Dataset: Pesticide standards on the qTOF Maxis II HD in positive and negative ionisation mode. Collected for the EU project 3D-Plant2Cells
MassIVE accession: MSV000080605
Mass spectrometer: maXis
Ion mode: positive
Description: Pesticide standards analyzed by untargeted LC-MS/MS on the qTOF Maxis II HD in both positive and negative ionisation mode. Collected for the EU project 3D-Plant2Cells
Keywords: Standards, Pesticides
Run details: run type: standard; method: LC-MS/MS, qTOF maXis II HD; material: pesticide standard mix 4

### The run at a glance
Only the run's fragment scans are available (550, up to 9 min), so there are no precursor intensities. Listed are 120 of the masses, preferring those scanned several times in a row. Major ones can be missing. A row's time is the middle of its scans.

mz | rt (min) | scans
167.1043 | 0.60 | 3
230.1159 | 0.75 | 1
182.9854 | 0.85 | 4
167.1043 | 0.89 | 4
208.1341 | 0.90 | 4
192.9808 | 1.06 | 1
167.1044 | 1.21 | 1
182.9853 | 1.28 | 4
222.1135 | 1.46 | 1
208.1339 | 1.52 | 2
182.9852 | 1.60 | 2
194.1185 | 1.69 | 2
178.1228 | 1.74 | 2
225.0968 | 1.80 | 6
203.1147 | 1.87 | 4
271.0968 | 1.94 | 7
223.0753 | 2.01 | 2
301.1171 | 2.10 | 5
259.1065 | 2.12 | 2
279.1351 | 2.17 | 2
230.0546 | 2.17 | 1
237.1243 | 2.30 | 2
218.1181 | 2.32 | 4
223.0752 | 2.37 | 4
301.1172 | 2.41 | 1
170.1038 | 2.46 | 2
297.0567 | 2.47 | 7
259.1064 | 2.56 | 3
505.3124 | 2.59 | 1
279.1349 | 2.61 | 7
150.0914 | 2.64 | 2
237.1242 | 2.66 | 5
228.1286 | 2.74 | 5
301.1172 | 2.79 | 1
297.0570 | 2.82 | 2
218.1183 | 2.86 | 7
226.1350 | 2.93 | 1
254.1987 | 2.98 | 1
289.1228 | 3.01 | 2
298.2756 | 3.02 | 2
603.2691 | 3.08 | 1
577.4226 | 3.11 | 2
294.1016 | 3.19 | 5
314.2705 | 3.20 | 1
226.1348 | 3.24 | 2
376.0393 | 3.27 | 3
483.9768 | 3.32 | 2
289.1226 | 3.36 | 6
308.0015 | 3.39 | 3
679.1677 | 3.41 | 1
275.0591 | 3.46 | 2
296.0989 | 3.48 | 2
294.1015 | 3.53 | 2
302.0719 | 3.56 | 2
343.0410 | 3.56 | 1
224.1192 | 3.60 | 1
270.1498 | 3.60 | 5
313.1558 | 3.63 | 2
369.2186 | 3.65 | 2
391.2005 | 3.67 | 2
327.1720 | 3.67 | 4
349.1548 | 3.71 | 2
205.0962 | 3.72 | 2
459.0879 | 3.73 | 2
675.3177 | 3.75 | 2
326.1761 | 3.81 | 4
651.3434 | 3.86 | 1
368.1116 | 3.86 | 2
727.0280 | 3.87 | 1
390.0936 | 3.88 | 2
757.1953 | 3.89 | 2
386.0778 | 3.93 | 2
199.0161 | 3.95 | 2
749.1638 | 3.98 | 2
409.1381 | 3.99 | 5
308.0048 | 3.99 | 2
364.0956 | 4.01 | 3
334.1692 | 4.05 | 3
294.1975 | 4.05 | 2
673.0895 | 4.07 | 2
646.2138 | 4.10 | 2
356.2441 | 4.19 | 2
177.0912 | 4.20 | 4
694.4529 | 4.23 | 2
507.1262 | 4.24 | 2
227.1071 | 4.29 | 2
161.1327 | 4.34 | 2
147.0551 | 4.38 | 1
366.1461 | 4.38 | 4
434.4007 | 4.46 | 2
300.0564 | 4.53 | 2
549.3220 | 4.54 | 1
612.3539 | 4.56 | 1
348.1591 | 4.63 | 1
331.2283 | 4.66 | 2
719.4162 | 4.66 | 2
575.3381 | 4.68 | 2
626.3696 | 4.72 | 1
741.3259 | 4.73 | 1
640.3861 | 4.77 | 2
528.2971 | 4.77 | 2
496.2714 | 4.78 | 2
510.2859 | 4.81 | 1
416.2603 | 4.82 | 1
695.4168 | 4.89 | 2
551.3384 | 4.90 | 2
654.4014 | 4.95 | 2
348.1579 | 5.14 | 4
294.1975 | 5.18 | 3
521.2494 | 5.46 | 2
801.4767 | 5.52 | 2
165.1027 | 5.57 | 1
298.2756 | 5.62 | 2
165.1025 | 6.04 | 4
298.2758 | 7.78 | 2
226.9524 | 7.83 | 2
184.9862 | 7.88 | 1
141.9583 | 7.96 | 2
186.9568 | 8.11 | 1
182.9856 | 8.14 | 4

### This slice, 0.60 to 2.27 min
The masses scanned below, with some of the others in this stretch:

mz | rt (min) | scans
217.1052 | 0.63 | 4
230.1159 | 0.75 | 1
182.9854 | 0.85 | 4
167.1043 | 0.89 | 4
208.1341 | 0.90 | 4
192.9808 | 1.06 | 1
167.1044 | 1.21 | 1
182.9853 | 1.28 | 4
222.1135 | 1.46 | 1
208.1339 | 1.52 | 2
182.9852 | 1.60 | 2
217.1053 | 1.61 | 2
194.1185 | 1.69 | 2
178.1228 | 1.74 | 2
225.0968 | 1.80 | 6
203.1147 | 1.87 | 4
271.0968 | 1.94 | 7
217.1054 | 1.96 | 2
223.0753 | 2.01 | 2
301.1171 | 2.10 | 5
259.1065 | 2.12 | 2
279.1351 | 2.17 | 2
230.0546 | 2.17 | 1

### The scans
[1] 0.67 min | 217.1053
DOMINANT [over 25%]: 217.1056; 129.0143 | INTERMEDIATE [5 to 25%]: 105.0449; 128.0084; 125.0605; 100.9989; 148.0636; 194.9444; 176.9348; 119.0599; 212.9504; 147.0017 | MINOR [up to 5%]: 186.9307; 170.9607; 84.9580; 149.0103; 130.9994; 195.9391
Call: Small ions: 105.0449 C6H5N2+.

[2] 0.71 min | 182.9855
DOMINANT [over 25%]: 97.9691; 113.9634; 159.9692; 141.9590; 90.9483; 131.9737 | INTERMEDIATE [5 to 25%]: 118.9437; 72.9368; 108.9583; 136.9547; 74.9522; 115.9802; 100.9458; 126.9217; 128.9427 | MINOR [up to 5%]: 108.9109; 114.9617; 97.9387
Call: Reads as inorganic or metal-containing ion. Confidence 0.80.

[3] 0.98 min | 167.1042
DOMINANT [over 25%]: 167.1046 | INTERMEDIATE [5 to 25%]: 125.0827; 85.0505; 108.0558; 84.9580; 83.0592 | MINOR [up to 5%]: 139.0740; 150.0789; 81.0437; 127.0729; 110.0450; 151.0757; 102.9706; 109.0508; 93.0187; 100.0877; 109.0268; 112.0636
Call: [M+H]+ of Cyromazine (C6H10N6); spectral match. Nc1nc(N)nc(NC2CC2)n1.
Peak formulas, by exact mass: m/z 167.1046 C6H11N6+ precursor; m/z 125.0827 C5H9N4+ (loss of CH2N2); m/z 109.0508 C4H5N4+ (loss of C2H6N2); m/z 108.0558 C5H6N3+ (loss of CH5N3); m/z 100.0877 C4H10N3+ (loss of C2HN3)

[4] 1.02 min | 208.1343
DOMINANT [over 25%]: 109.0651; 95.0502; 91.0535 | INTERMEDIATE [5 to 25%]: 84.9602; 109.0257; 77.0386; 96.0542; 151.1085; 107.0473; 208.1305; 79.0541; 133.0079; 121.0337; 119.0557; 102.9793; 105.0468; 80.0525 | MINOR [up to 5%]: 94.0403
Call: Small ions: 109.0651 C7H9O+, 79.0541 C6H7+, 77.0386 C6H5+.

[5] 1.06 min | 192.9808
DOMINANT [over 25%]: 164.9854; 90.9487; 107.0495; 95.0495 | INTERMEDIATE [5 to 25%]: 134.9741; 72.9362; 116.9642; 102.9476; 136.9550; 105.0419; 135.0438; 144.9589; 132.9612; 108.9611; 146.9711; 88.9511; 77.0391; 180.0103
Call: Reads as inorganic or metal-containing ion. Confidence 0.80.

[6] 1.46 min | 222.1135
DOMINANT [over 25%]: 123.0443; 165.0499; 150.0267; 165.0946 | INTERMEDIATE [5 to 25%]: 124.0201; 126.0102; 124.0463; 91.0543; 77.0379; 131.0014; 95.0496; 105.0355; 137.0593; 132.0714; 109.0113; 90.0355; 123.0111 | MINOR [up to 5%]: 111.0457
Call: Composition C12H16NO3+; not identified further. Much of the strong signal is not assigned to this ion.

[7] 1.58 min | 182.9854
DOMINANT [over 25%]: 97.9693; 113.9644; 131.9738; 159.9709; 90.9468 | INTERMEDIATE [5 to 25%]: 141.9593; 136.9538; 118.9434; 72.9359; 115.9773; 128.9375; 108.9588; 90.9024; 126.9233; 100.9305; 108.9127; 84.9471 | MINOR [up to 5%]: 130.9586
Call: Reads as inorganic or metal-containing ion. Confidence 0.80.

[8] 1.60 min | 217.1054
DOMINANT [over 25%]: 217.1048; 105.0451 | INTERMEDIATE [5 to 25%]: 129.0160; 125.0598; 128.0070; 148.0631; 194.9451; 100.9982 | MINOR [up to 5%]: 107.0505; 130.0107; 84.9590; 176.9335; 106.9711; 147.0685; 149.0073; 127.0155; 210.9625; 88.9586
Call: Small ions: 125.0598 C7H9O2+, 105.0451 C6H5N2+.

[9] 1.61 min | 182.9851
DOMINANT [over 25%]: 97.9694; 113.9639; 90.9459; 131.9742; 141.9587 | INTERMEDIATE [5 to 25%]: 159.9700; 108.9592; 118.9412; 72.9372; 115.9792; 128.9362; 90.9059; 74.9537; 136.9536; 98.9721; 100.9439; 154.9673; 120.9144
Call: Reads as inorganic or metal-containing ion. Confidence 0.80.

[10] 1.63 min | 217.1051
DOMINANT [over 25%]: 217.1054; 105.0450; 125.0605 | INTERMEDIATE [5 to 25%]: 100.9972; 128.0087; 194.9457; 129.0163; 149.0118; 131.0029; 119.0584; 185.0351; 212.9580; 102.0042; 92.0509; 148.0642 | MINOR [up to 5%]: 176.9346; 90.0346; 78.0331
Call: Small ions: 105.0450 C6H5N2+.

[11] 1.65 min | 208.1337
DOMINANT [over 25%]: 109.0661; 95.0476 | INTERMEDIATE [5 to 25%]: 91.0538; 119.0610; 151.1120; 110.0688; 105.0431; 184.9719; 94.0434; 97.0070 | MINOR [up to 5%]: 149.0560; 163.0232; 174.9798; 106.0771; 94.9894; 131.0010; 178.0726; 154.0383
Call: Tentative composition C12H18NO2+. This spectrum alone may not be enough to confirm it.

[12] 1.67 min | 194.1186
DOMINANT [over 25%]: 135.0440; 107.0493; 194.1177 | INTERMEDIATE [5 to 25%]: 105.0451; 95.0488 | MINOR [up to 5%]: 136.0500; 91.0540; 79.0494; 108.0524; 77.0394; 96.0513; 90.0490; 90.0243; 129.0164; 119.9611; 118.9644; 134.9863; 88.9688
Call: Composition C11H16NO2+; not identified further. Confidence 1.00.
Possible structures (probability): (4-carboxyphenyl)methyl-trimethylazanium, C[N+](C)(C)Cc1ccc(C(=O)O)cc1 as [M]+ (14%); 2-phenyl-2-(trimethylazaniumyl)acetate, C[N+](C)(C)C(C(=O)[O-])c1ccccc1 as [M+H]+ (3%); C[N+](C)(C)CC(=O)c1ccc(O)cc1 as [M]+ (in silico) (3%); something else (80%)
Peak formulas, by exact mass: m/z 194.1177 C11H16NO2+ precursor; m/z 135.0440 C8H7O2+ (loss of C3H9N); m/z 107.0493 C7H7O+ (loss of C4H9NO); m/z 95.0488 C6H7O+ (loss of C5H9NO); m/z 91.0540 C7H7+

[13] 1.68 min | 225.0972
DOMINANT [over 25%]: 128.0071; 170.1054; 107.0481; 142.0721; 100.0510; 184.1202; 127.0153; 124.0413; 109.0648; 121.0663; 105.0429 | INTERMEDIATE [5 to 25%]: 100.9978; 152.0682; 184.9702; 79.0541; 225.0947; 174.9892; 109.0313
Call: Small ions: 100.0510 C3H6N3O+.

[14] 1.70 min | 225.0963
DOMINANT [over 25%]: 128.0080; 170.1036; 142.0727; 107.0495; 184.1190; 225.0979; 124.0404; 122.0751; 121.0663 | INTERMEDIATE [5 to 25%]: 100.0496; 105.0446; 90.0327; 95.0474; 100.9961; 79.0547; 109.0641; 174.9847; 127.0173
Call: Small ions: 107.0495 C7H7O+, 105.0446 C6H5N2+, 79.0547 C6H7+.

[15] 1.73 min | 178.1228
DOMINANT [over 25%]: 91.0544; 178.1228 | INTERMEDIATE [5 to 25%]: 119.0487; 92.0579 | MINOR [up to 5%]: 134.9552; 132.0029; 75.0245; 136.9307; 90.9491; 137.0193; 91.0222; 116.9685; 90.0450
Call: Composition C11H16NO+; not identified further. Confidence 0.99.
Possible structures for C11H16NO [M]+ (probability): (2-formylphenyl)methyl-trimethylazanium, C[N+](C)(C)Cc1ccccc1C=O (38%); (4-formylphenyl)methyl-trimethylazanium, C[N+](C)(C)Cc1ccc(C=O)cc1 (25%); trimethyl-(2-oxo-1-phenylethyl)azanium, C[N+](C)(C)C(C=O)c1ccccc1 (5%); trimethyl(phenacyl)azanium, C[N+](C)(C)CC(=O)c1ccccc1 (5%); something else (27%)
Peak formulas, by exact mass: m/z 178.1228 C11H16NO+ precursor; m/z 119.0487 C8H7O+ (loss of C3H9N); m/z 91.0544 C7H7+ (loss of C4H9NO)

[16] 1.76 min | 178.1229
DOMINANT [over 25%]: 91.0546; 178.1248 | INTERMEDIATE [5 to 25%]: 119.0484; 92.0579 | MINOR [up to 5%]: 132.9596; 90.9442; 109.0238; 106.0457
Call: Precursor loses C3H9N to 119.0484. Small ions: 91.0546 C7H7+. Ranked ion formulas (unconfirmed): C11H16NO+ 0.38.

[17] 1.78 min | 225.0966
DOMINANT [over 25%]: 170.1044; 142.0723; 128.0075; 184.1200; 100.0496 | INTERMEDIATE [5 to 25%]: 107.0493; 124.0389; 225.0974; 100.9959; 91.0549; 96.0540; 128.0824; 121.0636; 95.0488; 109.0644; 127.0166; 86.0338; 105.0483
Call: Composition C7H14N4NaO3+; not identified further. This ion alone may not settle the call.

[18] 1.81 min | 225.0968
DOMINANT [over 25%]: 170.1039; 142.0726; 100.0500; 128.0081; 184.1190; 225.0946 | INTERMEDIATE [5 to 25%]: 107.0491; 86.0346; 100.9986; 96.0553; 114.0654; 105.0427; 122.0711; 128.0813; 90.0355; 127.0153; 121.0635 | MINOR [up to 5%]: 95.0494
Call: Composition C7H14N4NaO3+; not identified further. This ion alone may not settle the call.

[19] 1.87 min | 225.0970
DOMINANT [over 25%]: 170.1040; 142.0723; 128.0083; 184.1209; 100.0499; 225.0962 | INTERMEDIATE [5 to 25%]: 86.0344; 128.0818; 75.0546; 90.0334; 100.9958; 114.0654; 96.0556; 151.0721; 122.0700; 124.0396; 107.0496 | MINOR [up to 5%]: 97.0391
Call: Tentative composition C7H14N4NaO3+. This ion alone may not settle the call.

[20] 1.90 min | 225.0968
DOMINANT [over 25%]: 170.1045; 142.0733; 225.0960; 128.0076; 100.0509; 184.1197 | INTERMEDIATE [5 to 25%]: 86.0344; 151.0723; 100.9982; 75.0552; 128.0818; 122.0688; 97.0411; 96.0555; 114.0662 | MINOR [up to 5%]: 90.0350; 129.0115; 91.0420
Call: Composition C7H14N4NaO3+; not identified further. This ion alone may not settle the call. Confidence 0.98.
Peak formulas, by exact mass: m/z 225.0960 C7H14N4NaO3+ precursor; m/z 128.0818 C5H10N3O+ (loss of C2H4NNaO2); m/z 122.0688 C4H9N3Na+; m/z 114.0662 C4H8N3O+; m/z 100.9982 C2HN2O3+; m/z 100.0509 C3H6N3O+; m/z 96.0555 C4H6N3+; m/z 90.0350 C6H4N+; m/z 75.0552 C2H7N2O+

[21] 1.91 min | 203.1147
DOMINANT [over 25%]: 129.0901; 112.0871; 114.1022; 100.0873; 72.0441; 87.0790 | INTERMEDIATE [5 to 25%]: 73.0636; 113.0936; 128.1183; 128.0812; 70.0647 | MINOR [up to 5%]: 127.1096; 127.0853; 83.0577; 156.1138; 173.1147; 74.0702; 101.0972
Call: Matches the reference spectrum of Dinotefuran. Formula C7H14N4O3, ion [M+H]+, structure CN=C(NCC1CCOC1)N[N+](=O)[O-].
Peak formulas, by exact mass: m/z 128.1183 C6H14N3+ (loss of CHNO3); m/z 128.0812 C5H10N3O+ (loss of C2H5NO2); m/z 114.1022 C5H12N3+ (loss of C2H3NO3); m/z 112.0871 C5H10N3+ (loss of C2H5NO3); m/z 100.0873 C4H10N3+; m/z 72.0441 C3H6NO+; m/z 70.0647 C4H8N+

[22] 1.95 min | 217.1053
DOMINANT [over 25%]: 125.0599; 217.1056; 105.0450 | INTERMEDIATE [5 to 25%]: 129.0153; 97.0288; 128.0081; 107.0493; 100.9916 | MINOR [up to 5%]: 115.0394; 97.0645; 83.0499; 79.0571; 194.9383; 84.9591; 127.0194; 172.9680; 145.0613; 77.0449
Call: Small ions: 125.0599 C7H9O2+, 105.0450 C6H5N2+.

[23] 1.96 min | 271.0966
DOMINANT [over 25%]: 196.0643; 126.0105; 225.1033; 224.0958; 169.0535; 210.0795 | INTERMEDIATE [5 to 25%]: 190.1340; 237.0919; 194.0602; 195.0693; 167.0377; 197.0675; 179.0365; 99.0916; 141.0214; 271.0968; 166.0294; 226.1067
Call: Best structure, with high confidence: Nitenpyram, CCN(Cc1ccc(Cl)nc1)C(=C[N+](=O)[O-])NC (C11H15ClN4O2, [M+H]+). Confidence 1.00. Likely class: Pyridines and derivatives.
Possible structures for C11H15ClN4O2 [M+H]+ (probability): Nitenpyram, CCN(Cc1ccc(Cl)nc1)C(=C[N+](=O)[O-])NC (100%); something else (0%)
Peak formulas, by exact mass: m/z 271.0968 C11H16ClN4O2+ precursor; m/z 210.0795 C10H13ClN3+ (loss of CH3NO2); m/z 196.0643 C9H11ClN3+ (loss of C2H5NO2); m/z 195.0693 C10H12ClN2+ (loss of CH4N2O2); m/z 194.0602 C10H11ClN2+•; m/z 190.1340 C11H16N3+ (loss of ClNO2); m/z 179.0365 C9H8ClN2+ (loss of C2H8N2O2); m/z 169.0535 C8H10ClN2+; m/z 167.0377 C8H8ClN2+; m/z 141.0214 C6H6ClN2+; m/z 126.0105 C6H5ClN+; m/z 99.0916 C5H11N2+

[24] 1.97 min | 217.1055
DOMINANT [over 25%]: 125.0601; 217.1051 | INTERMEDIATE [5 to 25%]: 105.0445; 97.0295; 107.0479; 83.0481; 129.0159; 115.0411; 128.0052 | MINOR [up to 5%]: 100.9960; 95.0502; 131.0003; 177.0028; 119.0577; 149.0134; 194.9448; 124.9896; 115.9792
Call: Small ions: 125.0601 C7H9O2+, 105.0445 C6H5N2+.

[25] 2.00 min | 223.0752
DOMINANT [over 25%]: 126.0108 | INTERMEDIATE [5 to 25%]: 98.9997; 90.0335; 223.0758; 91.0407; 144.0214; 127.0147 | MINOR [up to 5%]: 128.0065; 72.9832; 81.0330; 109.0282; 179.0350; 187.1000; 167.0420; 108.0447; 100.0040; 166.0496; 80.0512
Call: [M+H]+, C10H11ClN4, CC(=NC#N)N(C)Cc1ccc(Cl)nc1, Acetamiprid [level 2].
Peak formulas, by exact mass: m/z 223.0758 C10H12ClN4+ precursor; m/z 126.0108 C6H5ClN+ (loss of C4H7N3); m/z 98.9997 C5H4Cl+; m/z 90.0335 C6H4N+; m/z 72.9832 C3H2Cl+

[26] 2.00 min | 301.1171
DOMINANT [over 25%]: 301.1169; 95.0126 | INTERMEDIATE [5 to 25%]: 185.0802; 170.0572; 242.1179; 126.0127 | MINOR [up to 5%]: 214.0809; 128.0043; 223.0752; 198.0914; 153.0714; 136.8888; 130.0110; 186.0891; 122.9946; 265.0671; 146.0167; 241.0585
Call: Likely COCC(=O)N(c1c(C)cccc1C)N1CCOC1=O (C14H18N2O4, [M+Na]+). Confidence 0.85.
Possible structures for C14H18N2O4 [M+Na]+ (probability): COCC(=O)N(c1c(C)cccc1C)N1CCOC1=O (85%); something else (15%)
Peak formulas, by exact mass: m/z 301.1169 C14H18N2NaO4+ precursor; m/z 241.0585 C11H10N2NaO3+ (loss of C3H8O); m/z 198.0914 C13H12NO+; m/z 186.0891 C10H13NNaO+; m/z 170.0572 C9H9NNaO+; m/z 130.0110 C2H5NNaO4+; m/z 95.0126 C5H3O2+

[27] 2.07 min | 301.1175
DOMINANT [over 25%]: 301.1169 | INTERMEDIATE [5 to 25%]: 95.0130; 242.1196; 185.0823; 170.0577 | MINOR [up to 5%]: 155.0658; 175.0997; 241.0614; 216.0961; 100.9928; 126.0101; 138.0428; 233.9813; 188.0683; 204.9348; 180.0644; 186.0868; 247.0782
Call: Likely COCC(=O)N(c1c(C)cccc1C)N1CCOC1=O (C14H18N2O4, [M+Na]+). Confidence 0.87. Likely class: Benzene and substituted derivatives.
Possible structures for C14H18N2O4 [M+Na]+ (probability): COCC(=O)N(c1c(C)cccc1C)N1CCOC1=O (87%); something else (13%)
Peak formulas, by exact mass: m/z 301.1169 C14H18N2NaO4+ precursor; m/z 188.0683 C9H11NNaO2+; m/z 185.0823 C9H13O4+; m/z 180.0644 C7H11NNaO3+; m/z 175.0997 C11H13NO+•; m/z 170.0577 C9H9NNaO+; m/z 138.0428 C6H6N2O2+•; m/z 95.0130 C5H3O2+

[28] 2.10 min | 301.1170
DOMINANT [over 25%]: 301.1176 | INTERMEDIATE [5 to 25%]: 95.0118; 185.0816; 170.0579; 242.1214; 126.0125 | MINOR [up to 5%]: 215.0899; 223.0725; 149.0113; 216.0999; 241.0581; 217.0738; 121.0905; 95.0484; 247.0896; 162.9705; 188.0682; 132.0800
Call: Composition C14H18N2NaO4+; not identified further. Confidence 0.92. Likely class: Benzene and substituted derivatives.
Peak formulas, by exact mass: m/z 301.1176 C14H18N2NaO4+ precursor; m/z 241.0581 C11H10N2NaO3+ (loss of C3H8O); m/z 223.0725 C10H11N2O4+ (loss of C4H7Na); m/z 216.0999 C11H15NNaO2+ (loss of C3H3NO2); m/z 188.0682 C9H11NNaO2+; m/z 185.0816 C9H13O4+; m/z 170.0579 C9H9NNaO+; m/z 95.0484 C6H7O+

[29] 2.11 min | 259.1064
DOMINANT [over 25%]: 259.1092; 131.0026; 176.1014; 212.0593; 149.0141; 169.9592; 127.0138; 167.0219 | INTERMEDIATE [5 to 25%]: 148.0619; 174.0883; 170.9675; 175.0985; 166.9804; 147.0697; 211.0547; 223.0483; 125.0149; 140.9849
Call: Small ions: 148.0619 C6H6N5+.

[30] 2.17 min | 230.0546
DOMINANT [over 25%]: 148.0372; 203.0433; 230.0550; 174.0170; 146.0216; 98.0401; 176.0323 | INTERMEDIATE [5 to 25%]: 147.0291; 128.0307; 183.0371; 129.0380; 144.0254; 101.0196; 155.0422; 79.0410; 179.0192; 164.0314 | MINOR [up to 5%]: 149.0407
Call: Level 2: Flonicamid | C9H6F3N3O | [M+H]+ | N#CCNC(=O)c1cnccc1C(F)(F)F.
Peak formulas, by exact mass: m/z 230.0550 C9H7F3N3O+ precursor; m/z 203.0433 C8H6F3N2O+ (loss of HCN); m/z 183.0371 C8H5F2N2O+ (loss of CH2FN); m/z 176.0323 C7H5F3NO+ (loss of C2H2N2); m/z 174.0170 C7H3F3NO+ (loss of C2H4N2); m/z 148.0372 C6H5F3N+ (loss of C3H2N2O); m/z 147.0291 C6H4F3N+•; m/z 146.0216 C6H3F3N+ (loss of C3H4N2O); m/z 128.0307 C6H4F2N+; m/z 101.0196 C5H3F2+; m/z 98.0401 C5H5FN+

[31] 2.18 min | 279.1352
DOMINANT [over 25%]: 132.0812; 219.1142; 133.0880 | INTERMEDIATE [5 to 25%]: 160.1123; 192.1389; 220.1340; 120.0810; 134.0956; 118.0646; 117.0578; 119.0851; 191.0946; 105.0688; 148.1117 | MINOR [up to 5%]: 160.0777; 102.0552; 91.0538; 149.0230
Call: Appears at about the same time as scan 26, and together they fit one molecule, C14H18N2O4, as [M+Na]+ there and [M+H]+ here. Level 2: C14H18N2O4 | [M+H]+ | COCC(=O)N(c1c(C)cccc1C)N1CCOC1=O Stereochemistry is not determined.
Peak formulas, by exact mass: m/z 220.1340 C13H18NO2+ (loss of CHNO2); m/z 219.1142 C12H15N2O2+ (loss of C2H4O2); m/z 192.1389 C12H18NO+ (loss of C2HNO3); m/z 160.1123 C11H14N+; m/z 148.1117 C10H14N+; m/z 132.0812 C9H10N+; m/z 120.0810 C8H10N+; m/z 119.0851 C9H11+; m/z 118.0646 C8H8N+; m/z 117.0578 C8H7N+•; m/z 102.0552 C4H8NO2+; m/z 91.0538 C7H7+

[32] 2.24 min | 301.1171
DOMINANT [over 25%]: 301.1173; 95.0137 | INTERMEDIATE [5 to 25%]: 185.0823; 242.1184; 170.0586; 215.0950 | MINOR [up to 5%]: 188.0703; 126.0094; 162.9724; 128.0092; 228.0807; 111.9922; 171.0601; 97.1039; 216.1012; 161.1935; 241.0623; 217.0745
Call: Likely COCC(=O)N(c1c(C)cccc1C)N1CCOC1=O (C14H18N2O4, [M+Na]+). Confidence 0.88.
Possible structures for C14H18N2O4 [M+Na]+ (probability): COCC(=O)N(c1c(C)cccc1C)N1CCOC1=O (88%); something else (12%)
Peak formulas, by exact mass: m/z 301.1173 C14H18N2NaO4+ precursor; m/z 215.0950 C13H13NO2+•; m/z 188.0703 C11H10NO2+; m/z 185.0823 C9H13O4+; m/z 170.0586 C9H9NNaO+; m/z 95.0137 C5H3O2+

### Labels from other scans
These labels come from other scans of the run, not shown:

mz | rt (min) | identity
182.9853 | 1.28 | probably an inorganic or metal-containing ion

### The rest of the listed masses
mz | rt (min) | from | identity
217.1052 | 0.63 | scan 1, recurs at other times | unassigned (perhaps background, or a peak's tail)
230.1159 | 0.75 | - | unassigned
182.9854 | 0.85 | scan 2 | probably an inorganic or metal-containing ion
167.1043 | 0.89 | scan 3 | putatively Cyromazine, C6H10N6 [M+H]+
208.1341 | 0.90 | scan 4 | unassigned
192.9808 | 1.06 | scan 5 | probably an inorganic or metal-containing ion
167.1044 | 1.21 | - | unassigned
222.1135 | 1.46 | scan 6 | probably C12H16NO3+ (the spectrum may be mixed)
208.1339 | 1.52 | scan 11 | tentatively C12H18NO2+
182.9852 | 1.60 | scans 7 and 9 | probably an inorganic or metal-containing ion
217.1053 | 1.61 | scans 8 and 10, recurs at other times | unassigned (perhaps background, or a peak's tail)
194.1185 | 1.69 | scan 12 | C11H16NO2+
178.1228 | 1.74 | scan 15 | C11H16NO+
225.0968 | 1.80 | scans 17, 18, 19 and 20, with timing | probably [M+Na]+ of the molecule that gives 203.1147 (putatively Dinotefuran)
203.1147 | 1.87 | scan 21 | putatively Dinotefuran, C7H14N4O3 [M+H]+
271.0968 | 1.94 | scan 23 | Nitenpyram, C11H15ClN4O2 [M+H]+
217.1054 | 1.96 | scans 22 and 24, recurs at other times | unassigned (perhaps background, or a peak's tail)
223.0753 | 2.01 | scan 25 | putatively Acetamiprid, C10H11ClN4 [M+H]+
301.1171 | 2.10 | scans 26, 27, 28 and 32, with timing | probably [M+Na]+ of the molecule that gives 279.1351 (putatively COCC(=O)N(c1c(C)cccc1C)N1CCOC1=O)
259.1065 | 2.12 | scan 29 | unassigned
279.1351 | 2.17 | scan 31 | putatively COCC(=O)N(c1c(C)cccc1C)N1CCOC1=O, C14H18N2O4 [M+H]+
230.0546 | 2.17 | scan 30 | putatively Flonicamid, C9H6F3N3O [M+H]+

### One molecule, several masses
- At 1.87 min, 2 masses probably come from one molecule, putatively Dinotefuran (C7H14N4O3): 203.1147 [M+H]+ and 225.0968 [M+Na]+.
- At 2.17 min, 2 masses probably come from one molecule, putatively COCC(=O)N(c1c(C)cccc1C)N1CCOC1=O (C14H18N2O4): 279.1351 [M+H]+ and 301.1171 [M+Na]+.